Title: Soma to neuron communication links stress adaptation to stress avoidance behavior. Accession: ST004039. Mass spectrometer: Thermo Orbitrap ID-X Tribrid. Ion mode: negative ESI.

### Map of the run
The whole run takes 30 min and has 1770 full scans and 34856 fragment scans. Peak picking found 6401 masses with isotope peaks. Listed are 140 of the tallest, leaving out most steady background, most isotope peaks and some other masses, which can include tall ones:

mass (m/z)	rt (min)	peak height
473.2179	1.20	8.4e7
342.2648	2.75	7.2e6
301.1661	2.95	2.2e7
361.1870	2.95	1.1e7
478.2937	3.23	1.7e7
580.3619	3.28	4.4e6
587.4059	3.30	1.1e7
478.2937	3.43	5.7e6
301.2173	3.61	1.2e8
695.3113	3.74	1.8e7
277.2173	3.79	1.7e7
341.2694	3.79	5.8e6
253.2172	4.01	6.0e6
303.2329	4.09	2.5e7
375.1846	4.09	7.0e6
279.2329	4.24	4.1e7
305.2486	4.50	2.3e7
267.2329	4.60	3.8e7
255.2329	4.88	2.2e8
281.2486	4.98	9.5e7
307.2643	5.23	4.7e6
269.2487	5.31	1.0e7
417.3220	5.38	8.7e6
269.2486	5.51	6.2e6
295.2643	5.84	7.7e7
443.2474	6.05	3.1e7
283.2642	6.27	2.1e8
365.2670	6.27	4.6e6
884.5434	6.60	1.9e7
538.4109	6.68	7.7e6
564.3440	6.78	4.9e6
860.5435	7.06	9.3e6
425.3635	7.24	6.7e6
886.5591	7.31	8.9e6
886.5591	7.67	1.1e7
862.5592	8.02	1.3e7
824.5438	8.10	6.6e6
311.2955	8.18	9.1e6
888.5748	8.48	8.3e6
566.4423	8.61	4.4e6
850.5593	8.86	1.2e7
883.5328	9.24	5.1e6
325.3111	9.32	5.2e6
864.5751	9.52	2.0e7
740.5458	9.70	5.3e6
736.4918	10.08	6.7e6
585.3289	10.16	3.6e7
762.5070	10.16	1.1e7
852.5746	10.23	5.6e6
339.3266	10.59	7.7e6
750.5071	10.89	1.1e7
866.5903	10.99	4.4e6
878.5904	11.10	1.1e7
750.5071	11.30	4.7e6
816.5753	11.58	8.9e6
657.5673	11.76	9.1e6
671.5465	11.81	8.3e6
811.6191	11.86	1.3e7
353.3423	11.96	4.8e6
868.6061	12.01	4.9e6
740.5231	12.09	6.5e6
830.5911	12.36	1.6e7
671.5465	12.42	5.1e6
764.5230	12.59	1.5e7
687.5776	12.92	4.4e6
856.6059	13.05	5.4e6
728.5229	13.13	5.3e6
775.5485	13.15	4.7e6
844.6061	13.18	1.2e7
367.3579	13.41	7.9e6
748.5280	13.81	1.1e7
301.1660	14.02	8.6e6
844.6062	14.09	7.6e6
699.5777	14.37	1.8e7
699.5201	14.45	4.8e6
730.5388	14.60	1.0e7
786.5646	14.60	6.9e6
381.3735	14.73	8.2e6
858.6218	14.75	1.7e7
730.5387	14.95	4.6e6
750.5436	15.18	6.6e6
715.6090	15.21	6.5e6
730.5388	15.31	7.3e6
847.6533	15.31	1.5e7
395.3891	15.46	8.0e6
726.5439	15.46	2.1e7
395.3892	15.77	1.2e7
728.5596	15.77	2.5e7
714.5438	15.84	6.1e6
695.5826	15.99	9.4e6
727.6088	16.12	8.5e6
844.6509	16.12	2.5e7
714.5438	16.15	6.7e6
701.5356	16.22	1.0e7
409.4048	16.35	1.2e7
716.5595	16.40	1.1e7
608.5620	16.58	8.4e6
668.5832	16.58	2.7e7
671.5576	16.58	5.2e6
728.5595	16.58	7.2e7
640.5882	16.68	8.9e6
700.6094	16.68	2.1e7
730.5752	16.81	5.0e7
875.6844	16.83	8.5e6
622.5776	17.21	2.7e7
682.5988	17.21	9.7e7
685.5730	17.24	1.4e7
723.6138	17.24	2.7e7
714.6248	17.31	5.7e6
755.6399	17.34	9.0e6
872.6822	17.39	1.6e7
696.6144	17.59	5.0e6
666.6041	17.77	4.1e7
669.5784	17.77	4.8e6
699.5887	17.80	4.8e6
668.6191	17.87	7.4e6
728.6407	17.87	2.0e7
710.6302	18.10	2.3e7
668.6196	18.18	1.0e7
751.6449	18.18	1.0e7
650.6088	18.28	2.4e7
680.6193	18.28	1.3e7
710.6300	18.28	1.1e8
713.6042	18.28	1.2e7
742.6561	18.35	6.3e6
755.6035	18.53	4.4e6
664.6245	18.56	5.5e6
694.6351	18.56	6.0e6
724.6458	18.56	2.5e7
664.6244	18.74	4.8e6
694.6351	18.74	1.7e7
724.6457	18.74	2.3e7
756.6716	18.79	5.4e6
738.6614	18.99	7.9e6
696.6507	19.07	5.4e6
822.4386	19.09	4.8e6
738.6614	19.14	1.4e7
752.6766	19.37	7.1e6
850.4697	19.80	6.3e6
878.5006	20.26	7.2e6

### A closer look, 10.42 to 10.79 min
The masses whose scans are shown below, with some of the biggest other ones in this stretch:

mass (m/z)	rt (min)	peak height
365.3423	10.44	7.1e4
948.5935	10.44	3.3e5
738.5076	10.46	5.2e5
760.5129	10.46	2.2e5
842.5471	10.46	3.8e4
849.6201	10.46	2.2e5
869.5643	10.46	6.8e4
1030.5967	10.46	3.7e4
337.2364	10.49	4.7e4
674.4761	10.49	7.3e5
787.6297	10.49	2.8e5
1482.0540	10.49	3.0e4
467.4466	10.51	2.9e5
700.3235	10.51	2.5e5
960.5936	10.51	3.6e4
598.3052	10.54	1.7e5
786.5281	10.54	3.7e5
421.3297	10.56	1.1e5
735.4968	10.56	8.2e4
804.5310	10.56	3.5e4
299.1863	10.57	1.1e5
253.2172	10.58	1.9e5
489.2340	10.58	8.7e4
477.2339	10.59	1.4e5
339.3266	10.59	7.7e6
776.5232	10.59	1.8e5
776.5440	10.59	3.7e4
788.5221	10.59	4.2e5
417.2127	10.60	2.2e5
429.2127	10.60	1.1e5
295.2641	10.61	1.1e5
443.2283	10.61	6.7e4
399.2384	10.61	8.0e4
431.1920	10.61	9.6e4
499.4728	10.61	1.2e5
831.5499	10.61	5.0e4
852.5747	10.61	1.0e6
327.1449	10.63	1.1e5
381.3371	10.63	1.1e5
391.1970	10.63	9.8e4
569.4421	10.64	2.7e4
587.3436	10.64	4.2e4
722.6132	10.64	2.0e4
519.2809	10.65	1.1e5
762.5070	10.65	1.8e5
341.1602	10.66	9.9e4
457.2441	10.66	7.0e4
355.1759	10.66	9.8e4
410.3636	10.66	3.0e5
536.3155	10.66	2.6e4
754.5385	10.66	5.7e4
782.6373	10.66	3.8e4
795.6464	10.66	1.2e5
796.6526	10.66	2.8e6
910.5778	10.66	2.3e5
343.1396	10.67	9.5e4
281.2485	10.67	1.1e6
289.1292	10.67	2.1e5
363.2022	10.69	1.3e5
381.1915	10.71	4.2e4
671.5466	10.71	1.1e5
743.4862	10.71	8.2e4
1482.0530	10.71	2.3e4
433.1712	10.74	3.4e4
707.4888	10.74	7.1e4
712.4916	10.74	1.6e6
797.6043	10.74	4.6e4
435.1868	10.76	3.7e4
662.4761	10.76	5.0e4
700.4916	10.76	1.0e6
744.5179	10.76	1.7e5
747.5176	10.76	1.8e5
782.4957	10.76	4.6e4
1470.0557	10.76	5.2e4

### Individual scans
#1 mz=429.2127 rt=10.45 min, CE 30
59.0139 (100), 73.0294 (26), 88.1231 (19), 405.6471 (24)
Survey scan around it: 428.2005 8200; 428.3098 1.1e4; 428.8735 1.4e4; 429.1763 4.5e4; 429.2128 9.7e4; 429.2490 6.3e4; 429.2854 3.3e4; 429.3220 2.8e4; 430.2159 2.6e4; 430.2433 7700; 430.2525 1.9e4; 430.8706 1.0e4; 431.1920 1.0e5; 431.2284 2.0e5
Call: Best ion formula, uncertain: C21H33O9-. The spectrum may be mixed.
Assigned peaks:
  73.0294 = C3H5O2-
  59.0139 = C2H3O2-

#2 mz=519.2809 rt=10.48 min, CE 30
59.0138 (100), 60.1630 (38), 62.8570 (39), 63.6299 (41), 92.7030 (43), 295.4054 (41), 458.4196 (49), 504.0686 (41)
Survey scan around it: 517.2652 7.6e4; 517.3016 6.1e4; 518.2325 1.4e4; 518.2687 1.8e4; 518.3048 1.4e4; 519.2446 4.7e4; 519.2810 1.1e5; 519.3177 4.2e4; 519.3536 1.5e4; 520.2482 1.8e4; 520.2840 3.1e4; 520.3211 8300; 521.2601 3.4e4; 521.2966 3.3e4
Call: The ion is C25H43O11-. This scan alone may not settle the call. Much of the strong signal is not assigned to this ion.

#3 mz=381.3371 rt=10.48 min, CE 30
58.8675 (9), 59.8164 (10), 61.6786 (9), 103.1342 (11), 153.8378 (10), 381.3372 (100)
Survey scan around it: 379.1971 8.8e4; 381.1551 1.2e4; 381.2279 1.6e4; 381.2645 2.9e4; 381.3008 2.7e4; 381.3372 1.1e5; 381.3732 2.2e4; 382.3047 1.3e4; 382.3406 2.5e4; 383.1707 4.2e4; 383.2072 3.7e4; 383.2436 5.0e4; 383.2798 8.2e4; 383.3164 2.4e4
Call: Best ion formula, uncertain: C24H45O3-. This scan alone may not settle the call.

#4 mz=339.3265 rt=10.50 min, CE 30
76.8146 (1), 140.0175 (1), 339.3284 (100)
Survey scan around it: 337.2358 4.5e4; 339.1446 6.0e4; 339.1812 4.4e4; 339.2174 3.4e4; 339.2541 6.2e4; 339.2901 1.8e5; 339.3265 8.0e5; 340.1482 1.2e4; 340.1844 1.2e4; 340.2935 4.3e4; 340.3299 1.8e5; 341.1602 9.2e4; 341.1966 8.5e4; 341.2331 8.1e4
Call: The ion is C22H43O2-. Possibly formed in the source.

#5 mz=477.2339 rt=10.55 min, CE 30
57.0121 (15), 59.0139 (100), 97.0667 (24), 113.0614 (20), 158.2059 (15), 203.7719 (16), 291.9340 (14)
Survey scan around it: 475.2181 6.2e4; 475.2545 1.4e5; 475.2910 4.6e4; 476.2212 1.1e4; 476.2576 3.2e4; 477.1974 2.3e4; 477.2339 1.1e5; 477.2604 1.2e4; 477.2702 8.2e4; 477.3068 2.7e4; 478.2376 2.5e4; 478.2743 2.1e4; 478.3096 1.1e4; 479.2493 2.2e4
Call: Best ion formula, uncertain: C22H37O11-. This scan alone may not settle the call. The spectrum may be mixed.
Assigned peaks:
  113.0614 = C6H9O2-
  97.0667 = C6H9O-
  59.0139 = C2H3O2-

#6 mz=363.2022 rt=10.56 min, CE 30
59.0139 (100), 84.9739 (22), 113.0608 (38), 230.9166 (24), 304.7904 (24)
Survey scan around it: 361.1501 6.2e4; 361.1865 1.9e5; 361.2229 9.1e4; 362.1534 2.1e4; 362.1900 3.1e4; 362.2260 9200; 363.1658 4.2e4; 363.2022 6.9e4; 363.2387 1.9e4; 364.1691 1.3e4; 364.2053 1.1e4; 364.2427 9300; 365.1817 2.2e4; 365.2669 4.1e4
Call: Best ion formula, uncertain: C17H31O8-.
Assigned peaks:
  113.0608 = C6H9O2-
  59.0139 = C2H3O2-

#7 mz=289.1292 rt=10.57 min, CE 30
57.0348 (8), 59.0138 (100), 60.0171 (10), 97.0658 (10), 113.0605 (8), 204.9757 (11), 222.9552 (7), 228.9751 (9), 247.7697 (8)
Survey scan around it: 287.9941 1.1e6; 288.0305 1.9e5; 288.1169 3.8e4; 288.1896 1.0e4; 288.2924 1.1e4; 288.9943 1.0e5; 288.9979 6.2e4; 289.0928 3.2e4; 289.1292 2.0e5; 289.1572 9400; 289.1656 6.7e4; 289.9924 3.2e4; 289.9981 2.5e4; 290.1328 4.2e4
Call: Best ion formula, uncertain: C13H21O7-. The spectrum may be mixed.
Assigned peaks:
  113.0605 = C6H9O2-
  97.0658 = C6H9O-
  59.0138 = C2H3O2-
  57.0348 = C3H5O-

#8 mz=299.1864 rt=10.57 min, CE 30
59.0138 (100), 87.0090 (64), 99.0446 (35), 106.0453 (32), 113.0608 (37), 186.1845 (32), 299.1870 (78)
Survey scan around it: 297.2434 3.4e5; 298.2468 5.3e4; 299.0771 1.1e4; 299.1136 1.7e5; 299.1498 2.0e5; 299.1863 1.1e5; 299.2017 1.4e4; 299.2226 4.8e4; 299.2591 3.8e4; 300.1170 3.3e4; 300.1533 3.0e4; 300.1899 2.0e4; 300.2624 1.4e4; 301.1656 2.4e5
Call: Best ion formula, uncertain: C16H27O5-. This scan alone may not settle the call. The spectrum may be mixed.
Assigned peaks:
  299.1870 = precursor
  113.0608 = C6H9O2-
  99.0446 = C5H7O2-
  87.0090 = C3H3O3-
  59.0138 = C2H3O2-

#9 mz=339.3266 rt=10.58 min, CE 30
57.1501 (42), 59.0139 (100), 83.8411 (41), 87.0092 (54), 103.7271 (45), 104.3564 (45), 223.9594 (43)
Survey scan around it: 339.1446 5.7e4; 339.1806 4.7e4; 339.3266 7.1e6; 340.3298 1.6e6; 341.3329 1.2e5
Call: Best ion formula, uncertain: C22H43O2-. Possibly formed in the source. Much of the strong signal is not assigned to this ion.

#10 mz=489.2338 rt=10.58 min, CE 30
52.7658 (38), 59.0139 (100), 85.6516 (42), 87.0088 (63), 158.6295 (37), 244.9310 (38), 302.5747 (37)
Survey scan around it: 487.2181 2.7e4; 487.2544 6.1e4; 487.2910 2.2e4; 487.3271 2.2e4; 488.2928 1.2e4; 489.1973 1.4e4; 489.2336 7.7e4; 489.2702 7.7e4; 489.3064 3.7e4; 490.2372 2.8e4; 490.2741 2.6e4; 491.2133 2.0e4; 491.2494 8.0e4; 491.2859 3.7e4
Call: Best ion formula, uncertain: C23H37O11-. This scan alone may not settle the call. Much of the strong signal is not assigned to this ion. The spectrum may be mixed.

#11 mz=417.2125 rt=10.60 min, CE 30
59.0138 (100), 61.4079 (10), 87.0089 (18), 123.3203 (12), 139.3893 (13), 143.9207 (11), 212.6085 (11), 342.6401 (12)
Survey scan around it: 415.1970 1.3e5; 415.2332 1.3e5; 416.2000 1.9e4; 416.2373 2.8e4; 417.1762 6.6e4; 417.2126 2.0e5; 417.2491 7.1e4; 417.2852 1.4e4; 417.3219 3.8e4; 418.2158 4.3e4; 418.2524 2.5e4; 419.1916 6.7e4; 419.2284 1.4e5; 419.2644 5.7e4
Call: Best ion formula, uncertain: C20H33O9-.
Assigned peaks:
  87.0089 = C3H3O3-
  59.0138 = C2H3O2-

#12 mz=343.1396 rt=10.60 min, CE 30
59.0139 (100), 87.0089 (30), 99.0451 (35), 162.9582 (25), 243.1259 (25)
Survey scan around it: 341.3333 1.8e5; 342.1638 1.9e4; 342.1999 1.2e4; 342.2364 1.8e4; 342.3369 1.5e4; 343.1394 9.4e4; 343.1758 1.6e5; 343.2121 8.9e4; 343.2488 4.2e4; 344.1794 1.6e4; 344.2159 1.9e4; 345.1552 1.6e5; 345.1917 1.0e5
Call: Best ion formula, uncertain: C16H23O8-. The spectrum may be mixed.
Assigned peaks:
  99.0451 = C5H7O2-
  87.0089 = C3H3O3-
  59.0139 = C2H3O2-

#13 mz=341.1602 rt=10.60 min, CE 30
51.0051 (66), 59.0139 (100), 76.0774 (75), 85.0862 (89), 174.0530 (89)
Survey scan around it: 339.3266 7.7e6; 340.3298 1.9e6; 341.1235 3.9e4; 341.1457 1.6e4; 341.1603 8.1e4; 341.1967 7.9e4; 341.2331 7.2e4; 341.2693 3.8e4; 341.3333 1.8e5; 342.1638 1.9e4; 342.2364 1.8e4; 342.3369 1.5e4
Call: Best ion formula, uncertain: C17H25O7-. The spectrum may be mixed.

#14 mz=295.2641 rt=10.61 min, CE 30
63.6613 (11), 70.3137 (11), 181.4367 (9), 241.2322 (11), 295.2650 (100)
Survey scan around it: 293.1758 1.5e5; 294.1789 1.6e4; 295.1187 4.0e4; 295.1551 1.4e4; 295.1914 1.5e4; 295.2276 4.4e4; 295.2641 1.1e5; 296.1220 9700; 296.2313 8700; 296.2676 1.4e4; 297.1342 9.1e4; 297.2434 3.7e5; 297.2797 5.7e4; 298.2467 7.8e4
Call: Best ion formula, uncertain: C19H35O2-. This scan alone may not settle the call. The spectrum may be mixed.

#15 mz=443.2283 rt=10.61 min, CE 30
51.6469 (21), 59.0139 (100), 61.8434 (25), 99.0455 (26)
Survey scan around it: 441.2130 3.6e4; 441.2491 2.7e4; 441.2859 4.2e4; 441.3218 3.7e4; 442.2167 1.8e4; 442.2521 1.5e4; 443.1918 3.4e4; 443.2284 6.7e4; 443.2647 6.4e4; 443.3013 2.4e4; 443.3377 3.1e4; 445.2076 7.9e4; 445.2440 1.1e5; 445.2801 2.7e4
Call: The ion is C22H35O9-. Another ion of the same compound would help confirm this. The spectrum may be mixed.
Assigned peaks:
  99.0455 = C5H7O2-
  59.0139 = C2H3O2-

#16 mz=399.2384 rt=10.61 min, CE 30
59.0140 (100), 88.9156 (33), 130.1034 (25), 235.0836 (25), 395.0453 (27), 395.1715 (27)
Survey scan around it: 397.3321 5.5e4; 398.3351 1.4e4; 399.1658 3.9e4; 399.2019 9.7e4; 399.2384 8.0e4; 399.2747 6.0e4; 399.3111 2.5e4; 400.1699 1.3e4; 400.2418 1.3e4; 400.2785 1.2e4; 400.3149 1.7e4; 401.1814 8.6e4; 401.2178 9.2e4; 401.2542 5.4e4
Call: Best ion formula, uncertain: C21H35O7-. The spectrum may be mixed.

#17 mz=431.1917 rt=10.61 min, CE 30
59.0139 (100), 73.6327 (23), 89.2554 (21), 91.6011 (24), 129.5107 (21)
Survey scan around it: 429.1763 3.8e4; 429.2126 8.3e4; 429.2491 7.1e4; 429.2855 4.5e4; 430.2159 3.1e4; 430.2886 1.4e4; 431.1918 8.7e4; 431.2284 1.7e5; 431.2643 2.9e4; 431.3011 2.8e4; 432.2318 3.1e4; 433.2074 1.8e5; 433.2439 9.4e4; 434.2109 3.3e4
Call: The ion is C20H31O10-. This scan alone may not settle the call. The spectrum may be mixed.
Assigned peaks:
  59.0139 = C2H3O2-

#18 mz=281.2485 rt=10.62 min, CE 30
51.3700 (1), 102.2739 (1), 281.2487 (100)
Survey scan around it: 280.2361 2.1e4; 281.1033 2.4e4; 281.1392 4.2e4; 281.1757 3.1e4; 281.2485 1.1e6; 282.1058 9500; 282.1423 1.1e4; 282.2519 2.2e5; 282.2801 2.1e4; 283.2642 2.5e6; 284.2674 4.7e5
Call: The ion is C18H33O2-. This scan alone may not settle the call.

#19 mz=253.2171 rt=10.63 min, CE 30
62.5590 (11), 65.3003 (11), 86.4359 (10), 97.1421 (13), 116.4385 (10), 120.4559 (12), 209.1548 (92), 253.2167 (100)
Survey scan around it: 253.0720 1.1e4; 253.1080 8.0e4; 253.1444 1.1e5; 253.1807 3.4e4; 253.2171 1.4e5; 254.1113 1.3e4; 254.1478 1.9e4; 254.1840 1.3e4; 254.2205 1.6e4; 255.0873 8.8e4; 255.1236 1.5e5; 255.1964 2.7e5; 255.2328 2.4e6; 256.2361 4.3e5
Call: Likely formula C16H30O2 ([M-H]-, ion C16H29O2-). This scan alone may not settle the call. The spectrum may be mixed.
Assigned peaks:
  253.2167 = precursor
  209.1548 = C13H21O2- (C3H8 lost)

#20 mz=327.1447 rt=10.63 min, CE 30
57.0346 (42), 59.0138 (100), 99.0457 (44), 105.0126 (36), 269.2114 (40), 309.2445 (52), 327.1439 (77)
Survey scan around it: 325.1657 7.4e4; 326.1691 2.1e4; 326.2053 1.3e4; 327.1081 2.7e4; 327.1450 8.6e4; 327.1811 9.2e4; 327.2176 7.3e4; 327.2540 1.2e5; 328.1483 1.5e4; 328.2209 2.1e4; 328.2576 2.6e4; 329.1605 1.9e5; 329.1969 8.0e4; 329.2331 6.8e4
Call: Best ion formula, uncertain: C16H23O7-. The spectrum may be mixed.
Assigned peaks:
  327.1439 = precursor
  99.0457 = C5H7O2-
  59.0138 = C2H3O2-
  57.0346 = C3H5O-

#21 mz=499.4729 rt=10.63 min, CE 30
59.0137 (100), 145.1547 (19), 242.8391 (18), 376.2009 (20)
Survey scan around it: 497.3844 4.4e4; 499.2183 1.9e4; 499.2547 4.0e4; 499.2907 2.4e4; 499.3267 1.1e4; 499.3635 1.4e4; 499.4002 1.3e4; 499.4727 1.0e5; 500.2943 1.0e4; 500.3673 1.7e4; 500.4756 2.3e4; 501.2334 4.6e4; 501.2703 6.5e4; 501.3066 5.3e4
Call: Best ion formula, uncertain: C31H63O4-. The spectrum may be mixed.
Assigned peaks:
  59.0137 = C2H3O2-

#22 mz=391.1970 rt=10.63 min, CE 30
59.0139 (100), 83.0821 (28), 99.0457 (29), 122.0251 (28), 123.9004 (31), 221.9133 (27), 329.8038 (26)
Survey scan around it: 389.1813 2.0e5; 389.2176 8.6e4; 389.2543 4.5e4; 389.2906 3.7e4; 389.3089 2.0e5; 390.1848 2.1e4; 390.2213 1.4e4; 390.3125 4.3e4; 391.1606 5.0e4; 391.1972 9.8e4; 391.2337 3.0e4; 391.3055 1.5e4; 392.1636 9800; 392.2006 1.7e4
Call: Best ion formula, uncertain: C18H31O9-. Much of the strong signal is not assigned to this ion.

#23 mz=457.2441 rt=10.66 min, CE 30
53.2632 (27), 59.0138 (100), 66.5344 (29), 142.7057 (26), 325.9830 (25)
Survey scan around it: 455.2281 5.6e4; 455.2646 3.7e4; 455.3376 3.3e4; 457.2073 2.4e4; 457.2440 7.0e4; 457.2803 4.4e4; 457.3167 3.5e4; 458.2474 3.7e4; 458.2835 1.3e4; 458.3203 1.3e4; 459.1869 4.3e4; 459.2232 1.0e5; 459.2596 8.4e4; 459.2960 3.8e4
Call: Best ion formula, uncertain: C23H37O9-. This scan alone may not settle the call. Much of the strong signal is not assigned to this ion. The spectrum may be mixed.

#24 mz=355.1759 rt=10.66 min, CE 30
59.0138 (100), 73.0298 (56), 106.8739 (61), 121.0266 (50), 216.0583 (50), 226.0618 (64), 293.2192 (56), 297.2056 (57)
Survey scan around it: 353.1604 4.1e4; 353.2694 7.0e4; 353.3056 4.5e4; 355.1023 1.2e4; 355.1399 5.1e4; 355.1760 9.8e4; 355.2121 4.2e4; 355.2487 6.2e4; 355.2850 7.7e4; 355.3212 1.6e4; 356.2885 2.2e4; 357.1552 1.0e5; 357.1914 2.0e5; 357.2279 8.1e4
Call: Best ion formula, uncertain: C18H27O7-. This scan alone may not settle the call. Much of the strong signal is not assigned to this ion. The spectrum may be mixed.

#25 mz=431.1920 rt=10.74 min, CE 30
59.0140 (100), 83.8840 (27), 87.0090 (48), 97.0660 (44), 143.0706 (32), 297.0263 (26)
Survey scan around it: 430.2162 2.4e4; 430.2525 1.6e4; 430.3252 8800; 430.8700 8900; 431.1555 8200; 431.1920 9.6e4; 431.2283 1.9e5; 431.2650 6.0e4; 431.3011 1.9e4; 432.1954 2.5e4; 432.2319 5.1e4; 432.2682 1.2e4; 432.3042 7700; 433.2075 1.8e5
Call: Best ion formula, uncertain: C20H31O10-. The spectrum may be mixed.
Assigned peaks:
  143.0706 = C7H11O3-
  97.0660 = C6H9O-
  87.0090 = C3H3O3-
  59.0140 = C2H3O2-

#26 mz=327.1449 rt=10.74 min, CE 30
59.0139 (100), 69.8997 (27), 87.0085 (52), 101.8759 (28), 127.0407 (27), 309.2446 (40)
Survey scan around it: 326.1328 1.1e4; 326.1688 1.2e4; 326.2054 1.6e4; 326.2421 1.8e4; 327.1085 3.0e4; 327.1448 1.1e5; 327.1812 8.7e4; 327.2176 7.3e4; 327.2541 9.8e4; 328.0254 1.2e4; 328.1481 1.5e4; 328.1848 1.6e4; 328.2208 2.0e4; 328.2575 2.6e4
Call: Best ion formula, uncertain: C16H23O7-. This scan alone may not settle the call. The spectrum may be mixed.
Assigned peaks:
  127.0407 = C6H7O3-
  87.0085 = C3H3O3-
  59.0139 = C2H3O2-

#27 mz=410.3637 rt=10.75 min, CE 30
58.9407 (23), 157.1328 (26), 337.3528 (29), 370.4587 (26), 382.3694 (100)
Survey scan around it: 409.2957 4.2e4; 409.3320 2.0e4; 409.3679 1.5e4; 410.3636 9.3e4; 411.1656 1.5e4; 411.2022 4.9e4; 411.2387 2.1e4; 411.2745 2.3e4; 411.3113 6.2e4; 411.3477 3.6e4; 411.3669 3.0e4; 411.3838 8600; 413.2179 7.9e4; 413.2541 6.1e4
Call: The ion is C25H48NO3-. Much of the strong signal is not assigned to this ion.

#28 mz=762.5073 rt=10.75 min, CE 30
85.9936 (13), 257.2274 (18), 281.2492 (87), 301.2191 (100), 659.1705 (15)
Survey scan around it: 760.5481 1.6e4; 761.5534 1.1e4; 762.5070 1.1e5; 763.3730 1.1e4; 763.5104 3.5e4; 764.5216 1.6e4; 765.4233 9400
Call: The ion is C43H73NO8P-. Class: Glycerophospholipids.
Assigned peaks:
  281.2492 = C18H33O2-
  257.2274 = C19H29-

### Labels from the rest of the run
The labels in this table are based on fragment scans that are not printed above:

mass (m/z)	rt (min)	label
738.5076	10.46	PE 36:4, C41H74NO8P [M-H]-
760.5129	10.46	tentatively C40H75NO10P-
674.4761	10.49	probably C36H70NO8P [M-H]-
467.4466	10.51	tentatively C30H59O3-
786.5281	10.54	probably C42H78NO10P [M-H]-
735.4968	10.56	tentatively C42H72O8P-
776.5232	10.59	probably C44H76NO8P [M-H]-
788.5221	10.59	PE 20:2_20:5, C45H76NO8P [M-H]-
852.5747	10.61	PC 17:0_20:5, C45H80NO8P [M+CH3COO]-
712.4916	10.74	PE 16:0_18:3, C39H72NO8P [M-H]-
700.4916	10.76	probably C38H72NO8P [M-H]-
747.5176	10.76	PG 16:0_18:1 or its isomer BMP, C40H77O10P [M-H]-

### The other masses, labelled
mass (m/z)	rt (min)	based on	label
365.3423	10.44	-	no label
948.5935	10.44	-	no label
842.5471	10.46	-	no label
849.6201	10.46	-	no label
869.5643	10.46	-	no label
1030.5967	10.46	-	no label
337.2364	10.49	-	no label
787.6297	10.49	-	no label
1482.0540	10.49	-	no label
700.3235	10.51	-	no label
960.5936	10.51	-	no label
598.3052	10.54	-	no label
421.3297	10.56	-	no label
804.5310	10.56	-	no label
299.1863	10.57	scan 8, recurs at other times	tentatively C16H27O5- (the spectrum may be mixed) (perhaps background, or a peak's tail)
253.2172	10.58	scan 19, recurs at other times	probably C16H30O2 [M-H]- (the spectrum may be mixed) (perhaps background, or a peak's tail)
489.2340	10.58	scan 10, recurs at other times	tentatively C23H37O11- (the spectrum may be mixed) (perhaps background, or a peak's tail)
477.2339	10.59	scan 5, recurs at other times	tentatively C22H37O11- (the spectrum may be mixed) (perhaps background, or a peak's tail)
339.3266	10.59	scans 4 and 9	probably C22H43O2-
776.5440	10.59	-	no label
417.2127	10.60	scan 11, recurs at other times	tentatively C20H33O9- (perhaps background, or a peak's tail)
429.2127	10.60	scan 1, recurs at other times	tentatively C21H33O9- (the spectrum may be mixed) (perhaps background, or a peak's tail)
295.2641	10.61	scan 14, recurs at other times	tentatively C19H35O2- (the spectrum may be mixed) (perhaps background, or a peak's tail)
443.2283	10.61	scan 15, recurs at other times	probably C22H35O9- (the spectrum may be mixed) (perhaps background, or a peak's tail)
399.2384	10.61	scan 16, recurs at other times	tentatively C21H35O7- (the spectrum may be mixed) (perhaps background, or a peak's tail)
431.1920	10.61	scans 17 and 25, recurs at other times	probably C20H31O10- (the spectrum may be mixed) (perhaps background, or a peak's tail)
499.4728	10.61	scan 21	tentatively C31H63O4- (the spectrum may be mixed)
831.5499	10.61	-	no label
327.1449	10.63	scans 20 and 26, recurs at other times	tentatively C16H23O7- (the spectrum may be mixed) (perhaps background, or a peak's tail)
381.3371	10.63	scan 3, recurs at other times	tentatively C24H45O3- (perhaps background, or a peak's tail)
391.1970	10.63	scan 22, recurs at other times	tentatively C18H31O9- (the spectrum may be mixed) (perhaps background, or a peak's tail)
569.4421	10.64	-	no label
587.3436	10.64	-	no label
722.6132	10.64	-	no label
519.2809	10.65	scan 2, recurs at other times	probably C25H43O11- (the spectrum may be mixed) (perhaps background, or a peak's tail)
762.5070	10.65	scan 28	C43H73NO8P-
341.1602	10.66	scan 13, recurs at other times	tentatively C17H25O7- (the spectrum may be mixed) (perhaps background, or a peak's tail)
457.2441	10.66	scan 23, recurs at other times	tentatively C23H37O9- (the spectrum may be mixed) (perhaps background, or a peak's tail)
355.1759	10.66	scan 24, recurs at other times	tentatively C18H27O7- (the spectrum may be mixed) (perhaps background, or a peak's tail)
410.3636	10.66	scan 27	probably C25H48NO3- (the spectrum may be mixed)
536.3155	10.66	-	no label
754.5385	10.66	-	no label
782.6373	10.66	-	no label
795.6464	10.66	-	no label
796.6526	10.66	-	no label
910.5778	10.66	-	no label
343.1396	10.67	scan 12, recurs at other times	tentatively C16H23O8- (the spectrum may be mixed) (perhaps background, or a peak's tail)
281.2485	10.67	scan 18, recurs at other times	probably C18H33O2- (perhaps background, or a peak's tail)
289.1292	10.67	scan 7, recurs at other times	tentatively C13H21O7- (the spectrum may be mixed) (perhaps background, or a peak's tail)
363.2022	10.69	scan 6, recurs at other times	tentatively C17H31O8- (perhaps background, or a peak's tail)
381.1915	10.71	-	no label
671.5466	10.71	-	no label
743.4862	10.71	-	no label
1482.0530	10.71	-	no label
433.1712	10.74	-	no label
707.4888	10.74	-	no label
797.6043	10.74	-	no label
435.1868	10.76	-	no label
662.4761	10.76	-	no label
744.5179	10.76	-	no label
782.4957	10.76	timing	probably [M-H+CH3COONa]- of the molecule that gives 700.4916 (C38H72NO8P)
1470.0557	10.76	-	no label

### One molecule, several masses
- At 10.76 min, 2 masses probably come from one molecule, C38H72NO8P: 700.4916 [M-H]- and 782.4957 [M-H+CH3COONa]-.